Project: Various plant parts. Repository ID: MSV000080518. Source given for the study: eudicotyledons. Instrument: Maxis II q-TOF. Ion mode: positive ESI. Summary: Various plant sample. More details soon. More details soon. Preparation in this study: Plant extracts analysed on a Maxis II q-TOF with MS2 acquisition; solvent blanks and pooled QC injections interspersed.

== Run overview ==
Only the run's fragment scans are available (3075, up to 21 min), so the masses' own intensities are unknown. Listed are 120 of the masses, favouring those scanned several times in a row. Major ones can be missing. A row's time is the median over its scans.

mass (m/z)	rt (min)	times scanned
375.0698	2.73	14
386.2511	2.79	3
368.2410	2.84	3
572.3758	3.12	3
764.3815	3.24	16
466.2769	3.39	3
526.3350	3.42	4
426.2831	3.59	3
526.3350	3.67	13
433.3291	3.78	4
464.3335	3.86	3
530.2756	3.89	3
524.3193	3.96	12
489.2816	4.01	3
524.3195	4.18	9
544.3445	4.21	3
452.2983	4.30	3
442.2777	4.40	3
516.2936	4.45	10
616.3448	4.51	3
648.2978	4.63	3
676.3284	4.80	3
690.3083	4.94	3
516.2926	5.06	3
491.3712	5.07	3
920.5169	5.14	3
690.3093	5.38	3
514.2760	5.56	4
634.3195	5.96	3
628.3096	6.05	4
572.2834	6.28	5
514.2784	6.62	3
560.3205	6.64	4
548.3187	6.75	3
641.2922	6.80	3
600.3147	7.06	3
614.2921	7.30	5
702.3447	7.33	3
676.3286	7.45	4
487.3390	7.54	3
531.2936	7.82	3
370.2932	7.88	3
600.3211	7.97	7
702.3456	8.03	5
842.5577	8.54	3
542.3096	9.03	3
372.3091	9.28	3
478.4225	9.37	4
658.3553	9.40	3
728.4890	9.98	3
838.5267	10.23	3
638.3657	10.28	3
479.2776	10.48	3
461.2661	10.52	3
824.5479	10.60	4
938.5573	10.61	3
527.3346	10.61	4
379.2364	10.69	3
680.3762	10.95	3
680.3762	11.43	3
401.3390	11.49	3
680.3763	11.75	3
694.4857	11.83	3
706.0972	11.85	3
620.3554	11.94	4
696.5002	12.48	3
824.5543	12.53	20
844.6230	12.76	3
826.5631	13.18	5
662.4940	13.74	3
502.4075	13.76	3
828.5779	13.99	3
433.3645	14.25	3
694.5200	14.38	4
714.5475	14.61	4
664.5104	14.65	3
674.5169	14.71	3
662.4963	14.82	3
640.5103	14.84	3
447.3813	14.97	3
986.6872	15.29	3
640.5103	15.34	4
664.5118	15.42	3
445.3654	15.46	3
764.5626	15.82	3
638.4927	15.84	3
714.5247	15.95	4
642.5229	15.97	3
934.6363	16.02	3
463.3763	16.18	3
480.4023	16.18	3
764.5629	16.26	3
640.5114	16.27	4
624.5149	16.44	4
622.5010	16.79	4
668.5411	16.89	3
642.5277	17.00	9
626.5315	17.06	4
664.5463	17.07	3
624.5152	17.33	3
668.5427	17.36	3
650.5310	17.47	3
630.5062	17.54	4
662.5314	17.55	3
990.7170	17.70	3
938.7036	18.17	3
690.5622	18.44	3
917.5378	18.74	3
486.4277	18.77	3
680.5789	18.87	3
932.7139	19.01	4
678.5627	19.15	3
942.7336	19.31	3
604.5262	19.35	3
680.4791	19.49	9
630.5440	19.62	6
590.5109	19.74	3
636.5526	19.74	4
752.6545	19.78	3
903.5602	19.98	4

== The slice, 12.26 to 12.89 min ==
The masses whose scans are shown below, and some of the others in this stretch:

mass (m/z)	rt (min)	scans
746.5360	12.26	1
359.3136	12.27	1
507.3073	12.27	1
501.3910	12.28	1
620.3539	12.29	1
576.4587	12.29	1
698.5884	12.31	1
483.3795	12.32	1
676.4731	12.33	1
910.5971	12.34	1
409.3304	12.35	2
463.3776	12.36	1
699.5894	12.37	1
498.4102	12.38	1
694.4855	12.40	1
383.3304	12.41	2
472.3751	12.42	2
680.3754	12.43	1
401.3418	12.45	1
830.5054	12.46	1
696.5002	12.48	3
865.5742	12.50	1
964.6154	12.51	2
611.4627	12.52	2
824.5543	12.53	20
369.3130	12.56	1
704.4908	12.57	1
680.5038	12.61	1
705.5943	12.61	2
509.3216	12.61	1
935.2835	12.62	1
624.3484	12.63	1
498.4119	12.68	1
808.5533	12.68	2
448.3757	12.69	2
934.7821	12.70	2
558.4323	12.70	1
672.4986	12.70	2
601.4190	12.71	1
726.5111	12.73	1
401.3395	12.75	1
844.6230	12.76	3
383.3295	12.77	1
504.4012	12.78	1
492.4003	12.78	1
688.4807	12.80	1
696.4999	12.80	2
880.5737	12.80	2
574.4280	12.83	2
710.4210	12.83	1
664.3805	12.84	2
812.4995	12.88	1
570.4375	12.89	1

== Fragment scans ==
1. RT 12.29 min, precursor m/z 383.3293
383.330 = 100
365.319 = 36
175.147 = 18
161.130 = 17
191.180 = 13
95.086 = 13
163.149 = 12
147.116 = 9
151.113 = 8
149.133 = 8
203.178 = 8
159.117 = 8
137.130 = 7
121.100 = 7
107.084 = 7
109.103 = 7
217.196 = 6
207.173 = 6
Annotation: Ion formula C27H43O+; adduct and structure open. (p = 0.99)

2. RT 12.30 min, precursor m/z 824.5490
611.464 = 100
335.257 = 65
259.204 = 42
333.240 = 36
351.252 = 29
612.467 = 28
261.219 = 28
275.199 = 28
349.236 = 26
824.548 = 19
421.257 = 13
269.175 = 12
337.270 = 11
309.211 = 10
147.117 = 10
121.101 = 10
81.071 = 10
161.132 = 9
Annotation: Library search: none. Formula: undetermined.

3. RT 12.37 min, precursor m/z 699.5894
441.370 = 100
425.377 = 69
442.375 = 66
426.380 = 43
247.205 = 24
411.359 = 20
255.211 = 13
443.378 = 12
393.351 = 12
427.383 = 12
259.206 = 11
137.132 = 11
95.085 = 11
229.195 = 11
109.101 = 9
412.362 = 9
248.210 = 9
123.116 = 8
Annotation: Best ion formula, uncertain: C45H79O5+. (p = 0.66)

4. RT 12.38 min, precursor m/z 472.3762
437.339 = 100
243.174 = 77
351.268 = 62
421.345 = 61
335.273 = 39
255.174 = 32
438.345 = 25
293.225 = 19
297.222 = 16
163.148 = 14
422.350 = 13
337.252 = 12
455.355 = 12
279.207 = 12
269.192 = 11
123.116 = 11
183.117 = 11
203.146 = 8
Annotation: Ion C30H50NO3+, likely [M+NH4]+ of C30H46O3; structure open.

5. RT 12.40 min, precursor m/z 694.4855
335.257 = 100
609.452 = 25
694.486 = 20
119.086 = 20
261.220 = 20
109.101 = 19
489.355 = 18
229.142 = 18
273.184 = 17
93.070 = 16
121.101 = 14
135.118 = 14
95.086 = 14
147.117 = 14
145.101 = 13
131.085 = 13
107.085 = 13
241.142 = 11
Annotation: Best ion formula, uncertain: C39H68NO9+. This ion alone may not settle the call. (p = 0.62)

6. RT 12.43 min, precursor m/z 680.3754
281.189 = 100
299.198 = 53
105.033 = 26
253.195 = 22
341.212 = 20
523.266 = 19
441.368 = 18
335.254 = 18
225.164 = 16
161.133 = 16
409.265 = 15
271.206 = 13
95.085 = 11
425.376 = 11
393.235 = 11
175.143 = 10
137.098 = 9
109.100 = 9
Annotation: Best ion formula, uncertain: C39H54NO9+. (p = 0.57)

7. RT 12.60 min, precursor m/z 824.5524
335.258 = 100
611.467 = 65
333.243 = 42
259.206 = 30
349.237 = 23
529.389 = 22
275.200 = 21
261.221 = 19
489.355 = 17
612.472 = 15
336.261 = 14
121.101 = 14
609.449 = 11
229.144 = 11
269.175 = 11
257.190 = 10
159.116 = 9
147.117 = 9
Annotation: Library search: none. Formula: undetermined.

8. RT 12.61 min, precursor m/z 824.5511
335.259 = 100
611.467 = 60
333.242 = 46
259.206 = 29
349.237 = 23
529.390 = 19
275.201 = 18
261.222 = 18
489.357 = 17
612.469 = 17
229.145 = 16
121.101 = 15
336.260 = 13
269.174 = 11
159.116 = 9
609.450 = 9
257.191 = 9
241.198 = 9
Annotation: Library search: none. Formula: undetermined.

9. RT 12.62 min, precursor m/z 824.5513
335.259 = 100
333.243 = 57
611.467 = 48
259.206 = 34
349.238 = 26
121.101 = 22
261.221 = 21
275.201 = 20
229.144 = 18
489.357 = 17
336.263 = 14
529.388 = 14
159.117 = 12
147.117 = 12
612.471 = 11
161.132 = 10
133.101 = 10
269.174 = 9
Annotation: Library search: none. Formula: undetermined.

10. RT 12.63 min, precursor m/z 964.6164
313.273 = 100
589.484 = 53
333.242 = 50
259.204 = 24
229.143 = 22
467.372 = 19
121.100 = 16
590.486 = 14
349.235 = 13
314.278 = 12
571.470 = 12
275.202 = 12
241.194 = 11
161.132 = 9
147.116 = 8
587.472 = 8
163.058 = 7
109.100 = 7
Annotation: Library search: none. Formula: undetermined.

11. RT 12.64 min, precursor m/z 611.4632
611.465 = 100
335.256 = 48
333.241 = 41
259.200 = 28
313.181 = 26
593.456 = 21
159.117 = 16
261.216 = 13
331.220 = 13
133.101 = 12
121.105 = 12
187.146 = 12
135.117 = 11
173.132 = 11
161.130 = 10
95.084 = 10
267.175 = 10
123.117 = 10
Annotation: Best ion formula, uncertain: C39H63O5+. A better scan would help confirm this.

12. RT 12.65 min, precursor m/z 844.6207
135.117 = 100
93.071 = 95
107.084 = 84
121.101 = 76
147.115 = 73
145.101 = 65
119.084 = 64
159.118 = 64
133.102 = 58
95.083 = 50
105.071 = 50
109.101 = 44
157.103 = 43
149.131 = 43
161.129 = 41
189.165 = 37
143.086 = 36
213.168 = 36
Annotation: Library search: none. Formula: undetermined. Small ions: 119.084 C9H11+, 109.101 C8H13+.

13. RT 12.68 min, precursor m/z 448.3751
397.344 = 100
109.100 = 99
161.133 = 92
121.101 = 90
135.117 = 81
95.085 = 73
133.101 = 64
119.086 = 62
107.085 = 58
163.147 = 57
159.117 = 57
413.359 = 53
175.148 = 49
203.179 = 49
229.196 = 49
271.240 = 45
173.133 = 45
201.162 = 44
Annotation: Peaks explained: 175.148 C13H19+, 163.147 C12H19+, 119.086 C9H11+, 109.100 C8H13+, 107.085 C8H11+, 95.085 C7H11+. Ion formula C28H50NO3+; adduct and structure open. (p = 1.00)

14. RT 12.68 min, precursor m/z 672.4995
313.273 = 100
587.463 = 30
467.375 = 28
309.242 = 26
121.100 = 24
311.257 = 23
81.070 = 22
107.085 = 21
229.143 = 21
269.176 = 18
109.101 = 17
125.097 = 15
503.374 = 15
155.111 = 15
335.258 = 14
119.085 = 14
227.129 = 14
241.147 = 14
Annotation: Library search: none. Formula candidates: C37H70NO9+ 0.51. Small ions: 125.097 C8H13O+, 119.085 C9H11+, 109.101 C8H13+, 107.085 C8H11+, 81.070 C6H9+.

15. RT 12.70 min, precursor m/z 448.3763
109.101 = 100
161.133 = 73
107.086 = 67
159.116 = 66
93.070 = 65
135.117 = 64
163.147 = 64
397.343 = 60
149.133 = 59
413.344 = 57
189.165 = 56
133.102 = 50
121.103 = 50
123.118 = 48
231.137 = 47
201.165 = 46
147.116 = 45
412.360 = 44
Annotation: Best ion formula, uncertain: C28H50NO3+.

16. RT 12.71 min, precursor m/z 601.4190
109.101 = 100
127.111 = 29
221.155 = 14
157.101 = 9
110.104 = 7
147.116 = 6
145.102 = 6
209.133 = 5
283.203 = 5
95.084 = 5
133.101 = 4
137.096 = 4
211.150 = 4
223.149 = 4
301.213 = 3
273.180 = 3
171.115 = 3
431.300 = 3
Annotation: Best ion formula, uncertain: C40H57O4+. A better scan would help confirm this. (p = 0.86)

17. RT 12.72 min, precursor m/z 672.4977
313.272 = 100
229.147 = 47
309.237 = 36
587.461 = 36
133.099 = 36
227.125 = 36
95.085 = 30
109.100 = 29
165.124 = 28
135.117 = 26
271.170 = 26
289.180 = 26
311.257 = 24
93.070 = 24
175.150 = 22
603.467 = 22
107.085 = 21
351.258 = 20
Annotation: Best ion formula, uncertain: C37H70NO9+. (p = 0.57)

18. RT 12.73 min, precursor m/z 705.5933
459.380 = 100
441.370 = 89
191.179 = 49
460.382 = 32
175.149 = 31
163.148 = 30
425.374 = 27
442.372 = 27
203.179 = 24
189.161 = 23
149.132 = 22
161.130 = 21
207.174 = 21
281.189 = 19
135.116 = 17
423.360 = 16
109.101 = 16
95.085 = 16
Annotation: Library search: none. Formula: undetermined. Small ions: 163.148 C12H19+, 149.132 C11H17+, 109.101 C8H13+, 95.085 C7H11+.

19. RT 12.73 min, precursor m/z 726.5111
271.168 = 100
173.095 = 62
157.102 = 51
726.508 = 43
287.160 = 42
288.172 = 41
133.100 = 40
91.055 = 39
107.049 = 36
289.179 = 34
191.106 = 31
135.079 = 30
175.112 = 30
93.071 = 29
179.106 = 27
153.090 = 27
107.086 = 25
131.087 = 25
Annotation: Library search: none. Formula: undetermined. Small ions: 157.102 C12H13+, 107.086 C8H11+, 107.049 C7H7O+.

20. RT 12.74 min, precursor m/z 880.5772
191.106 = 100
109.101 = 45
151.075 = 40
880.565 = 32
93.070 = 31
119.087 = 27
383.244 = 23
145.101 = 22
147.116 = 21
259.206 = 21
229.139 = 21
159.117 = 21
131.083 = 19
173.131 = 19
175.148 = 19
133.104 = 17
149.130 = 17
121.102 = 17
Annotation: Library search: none. Formula: undetermined. Small ions: 173.131 C13H17+, 109.101 C8H13+, 93.070 C7H9+.

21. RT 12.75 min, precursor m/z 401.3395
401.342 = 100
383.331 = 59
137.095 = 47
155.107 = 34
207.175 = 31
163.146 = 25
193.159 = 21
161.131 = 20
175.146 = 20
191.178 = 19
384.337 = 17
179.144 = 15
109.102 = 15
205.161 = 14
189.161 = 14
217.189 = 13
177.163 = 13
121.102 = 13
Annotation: Ion formula C27H45O2+; adduct and structure open. (p = 0.98)

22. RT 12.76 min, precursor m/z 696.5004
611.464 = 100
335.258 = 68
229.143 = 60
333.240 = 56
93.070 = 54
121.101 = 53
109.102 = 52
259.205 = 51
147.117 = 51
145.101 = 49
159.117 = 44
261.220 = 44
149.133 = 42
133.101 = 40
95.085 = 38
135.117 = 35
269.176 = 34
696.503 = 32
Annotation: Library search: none. Formula candidates: C39H70NO9+ 0.50. Top candidate: [M+H]+ of C39H69NO9. Small ions: 149.133 C11H17+, 109.102 C8H13+, 95.085 C7H11+, 93.070 C7H9+.

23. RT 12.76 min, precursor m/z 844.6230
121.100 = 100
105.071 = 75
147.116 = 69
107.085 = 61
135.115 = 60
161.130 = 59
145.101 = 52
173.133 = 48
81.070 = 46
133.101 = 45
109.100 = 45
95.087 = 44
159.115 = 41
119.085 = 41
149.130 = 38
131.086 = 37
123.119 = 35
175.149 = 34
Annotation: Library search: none. Formula: undetermined. Small ions: 119.085 C9H11+, 109.100 C8H13+, 107.085 C8H11+, 81.070 C6H9+.

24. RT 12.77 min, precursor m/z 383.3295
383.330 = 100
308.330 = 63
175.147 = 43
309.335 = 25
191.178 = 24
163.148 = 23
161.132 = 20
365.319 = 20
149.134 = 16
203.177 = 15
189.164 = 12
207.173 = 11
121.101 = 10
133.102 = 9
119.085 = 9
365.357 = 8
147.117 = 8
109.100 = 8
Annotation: Ion formula C27H43O+; adduct and structure open. A better scan would help confirm this.

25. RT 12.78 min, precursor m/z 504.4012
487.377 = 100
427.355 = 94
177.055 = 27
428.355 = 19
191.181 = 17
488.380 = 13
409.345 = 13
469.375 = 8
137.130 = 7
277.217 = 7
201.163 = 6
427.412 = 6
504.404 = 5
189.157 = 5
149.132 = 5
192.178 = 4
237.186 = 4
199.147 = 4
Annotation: Ion formula C31H54NO4+; adduct and structure open. (p = 0.97)

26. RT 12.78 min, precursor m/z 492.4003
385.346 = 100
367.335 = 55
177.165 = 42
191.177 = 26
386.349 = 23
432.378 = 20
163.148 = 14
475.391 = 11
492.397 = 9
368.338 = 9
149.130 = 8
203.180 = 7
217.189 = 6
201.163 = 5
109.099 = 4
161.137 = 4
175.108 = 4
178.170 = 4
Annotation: Ion C30H54NO4+, likely [M+NH4]+ of C30H50O4; structure open. A better scan would help confirm this. (p = 0.84)

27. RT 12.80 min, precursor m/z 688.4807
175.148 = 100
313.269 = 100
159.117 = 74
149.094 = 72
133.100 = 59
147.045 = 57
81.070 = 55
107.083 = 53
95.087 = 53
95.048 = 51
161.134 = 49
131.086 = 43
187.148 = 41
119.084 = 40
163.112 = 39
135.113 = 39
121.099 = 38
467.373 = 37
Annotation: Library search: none. Formula: undetermined. Small ions: 81.070 C6H9+.

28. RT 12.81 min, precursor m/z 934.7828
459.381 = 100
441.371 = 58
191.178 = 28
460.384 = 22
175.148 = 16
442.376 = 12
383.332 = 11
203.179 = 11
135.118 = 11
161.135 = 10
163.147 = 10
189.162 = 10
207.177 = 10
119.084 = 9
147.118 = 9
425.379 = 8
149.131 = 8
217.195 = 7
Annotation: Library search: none. Formula: undetermined.

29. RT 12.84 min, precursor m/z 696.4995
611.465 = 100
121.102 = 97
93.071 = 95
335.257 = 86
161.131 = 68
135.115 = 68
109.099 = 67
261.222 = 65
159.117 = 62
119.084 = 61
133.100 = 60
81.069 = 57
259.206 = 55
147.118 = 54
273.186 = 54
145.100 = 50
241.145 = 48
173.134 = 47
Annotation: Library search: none. Formula: undetermined. Small ions: 119.084 C9H11+, 81.069 C6H9+.

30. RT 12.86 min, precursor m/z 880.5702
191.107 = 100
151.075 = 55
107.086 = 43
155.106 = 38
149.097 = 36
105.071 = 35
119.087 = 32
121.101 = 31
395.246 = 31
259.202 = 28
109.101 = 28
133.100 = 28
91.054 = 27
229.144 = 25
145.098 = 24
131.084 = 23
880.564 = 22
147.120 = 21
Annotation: Best ion formula, uncertain: C48H82NO13+. (p = 0.53)

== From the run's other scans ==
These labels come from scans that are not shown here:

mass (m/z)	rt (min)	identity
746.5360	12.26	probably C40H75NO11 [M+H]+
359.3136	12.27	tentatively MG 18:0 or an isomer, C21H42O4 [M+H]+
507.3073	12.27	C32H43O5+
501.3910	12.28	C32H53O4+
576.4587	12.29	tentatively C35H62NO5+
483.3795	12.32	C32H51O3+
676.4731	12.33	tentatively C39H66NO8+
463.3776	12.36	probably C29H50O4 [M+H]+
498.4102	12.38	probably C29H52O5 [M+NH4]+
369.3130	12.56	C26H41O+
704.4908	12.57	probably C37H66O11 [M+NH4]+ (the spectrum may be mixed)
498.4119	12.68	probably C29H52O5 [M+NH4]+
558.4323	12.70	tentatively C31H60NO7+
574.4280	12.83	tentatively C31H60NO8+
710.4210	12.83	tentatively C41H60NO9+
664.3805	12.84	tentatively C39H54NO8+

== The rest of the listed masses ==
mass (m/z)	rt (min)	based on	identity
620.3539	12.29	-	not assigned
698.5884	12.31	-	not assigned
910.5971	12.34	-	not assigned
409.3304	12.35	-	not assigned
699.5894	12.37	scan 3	tentatively C45H79O5+
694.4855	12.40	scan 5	tentatively C39H68NO9+
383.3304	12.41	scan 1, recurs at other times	C27H43O+ (perhaps background, or a peak's tail)
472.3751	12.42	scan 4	probably C30H46O3 [M+NH4]+
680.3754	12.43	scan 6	tentatively C39H54NO9+
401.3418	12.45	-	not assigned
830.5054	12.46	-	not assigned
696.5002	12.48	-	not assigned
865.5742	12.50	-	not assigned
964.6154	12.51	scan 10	not assigned
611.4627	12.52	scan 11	tentatively C39H63O5+
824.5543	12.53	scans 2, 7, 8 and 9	not assigned
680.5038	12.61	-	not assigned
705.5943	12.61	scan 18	not assigned
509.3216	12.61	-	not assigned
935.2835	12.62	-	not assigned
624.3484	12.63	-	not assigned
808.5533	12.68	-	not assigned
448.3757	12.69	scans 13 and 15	C28H50NO3+
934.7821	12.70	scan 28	not assigned
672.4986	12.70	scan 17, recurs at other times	tentatively C37H70NO9+ (perhaps background, or a peak's tail)
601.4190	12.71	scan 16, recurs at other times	tentatively C40H57O4+ (perhaps background, or a peak's tail)
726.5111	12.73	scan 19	not assigned
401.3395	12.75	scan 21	C27H45O2+
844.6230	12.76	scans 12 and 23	not assigned
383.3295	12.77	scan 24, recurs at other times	probably C27H43O+ (perhaps background, or a peak's tail)
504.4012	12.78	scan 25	C31H54NO4+
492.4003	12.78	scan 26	probably C30H50O4 [M+NH4]+
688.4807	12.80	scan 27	not assigned
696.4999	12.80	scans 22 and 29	not assigned
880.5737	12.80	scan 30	tentatively C48H82NO13+
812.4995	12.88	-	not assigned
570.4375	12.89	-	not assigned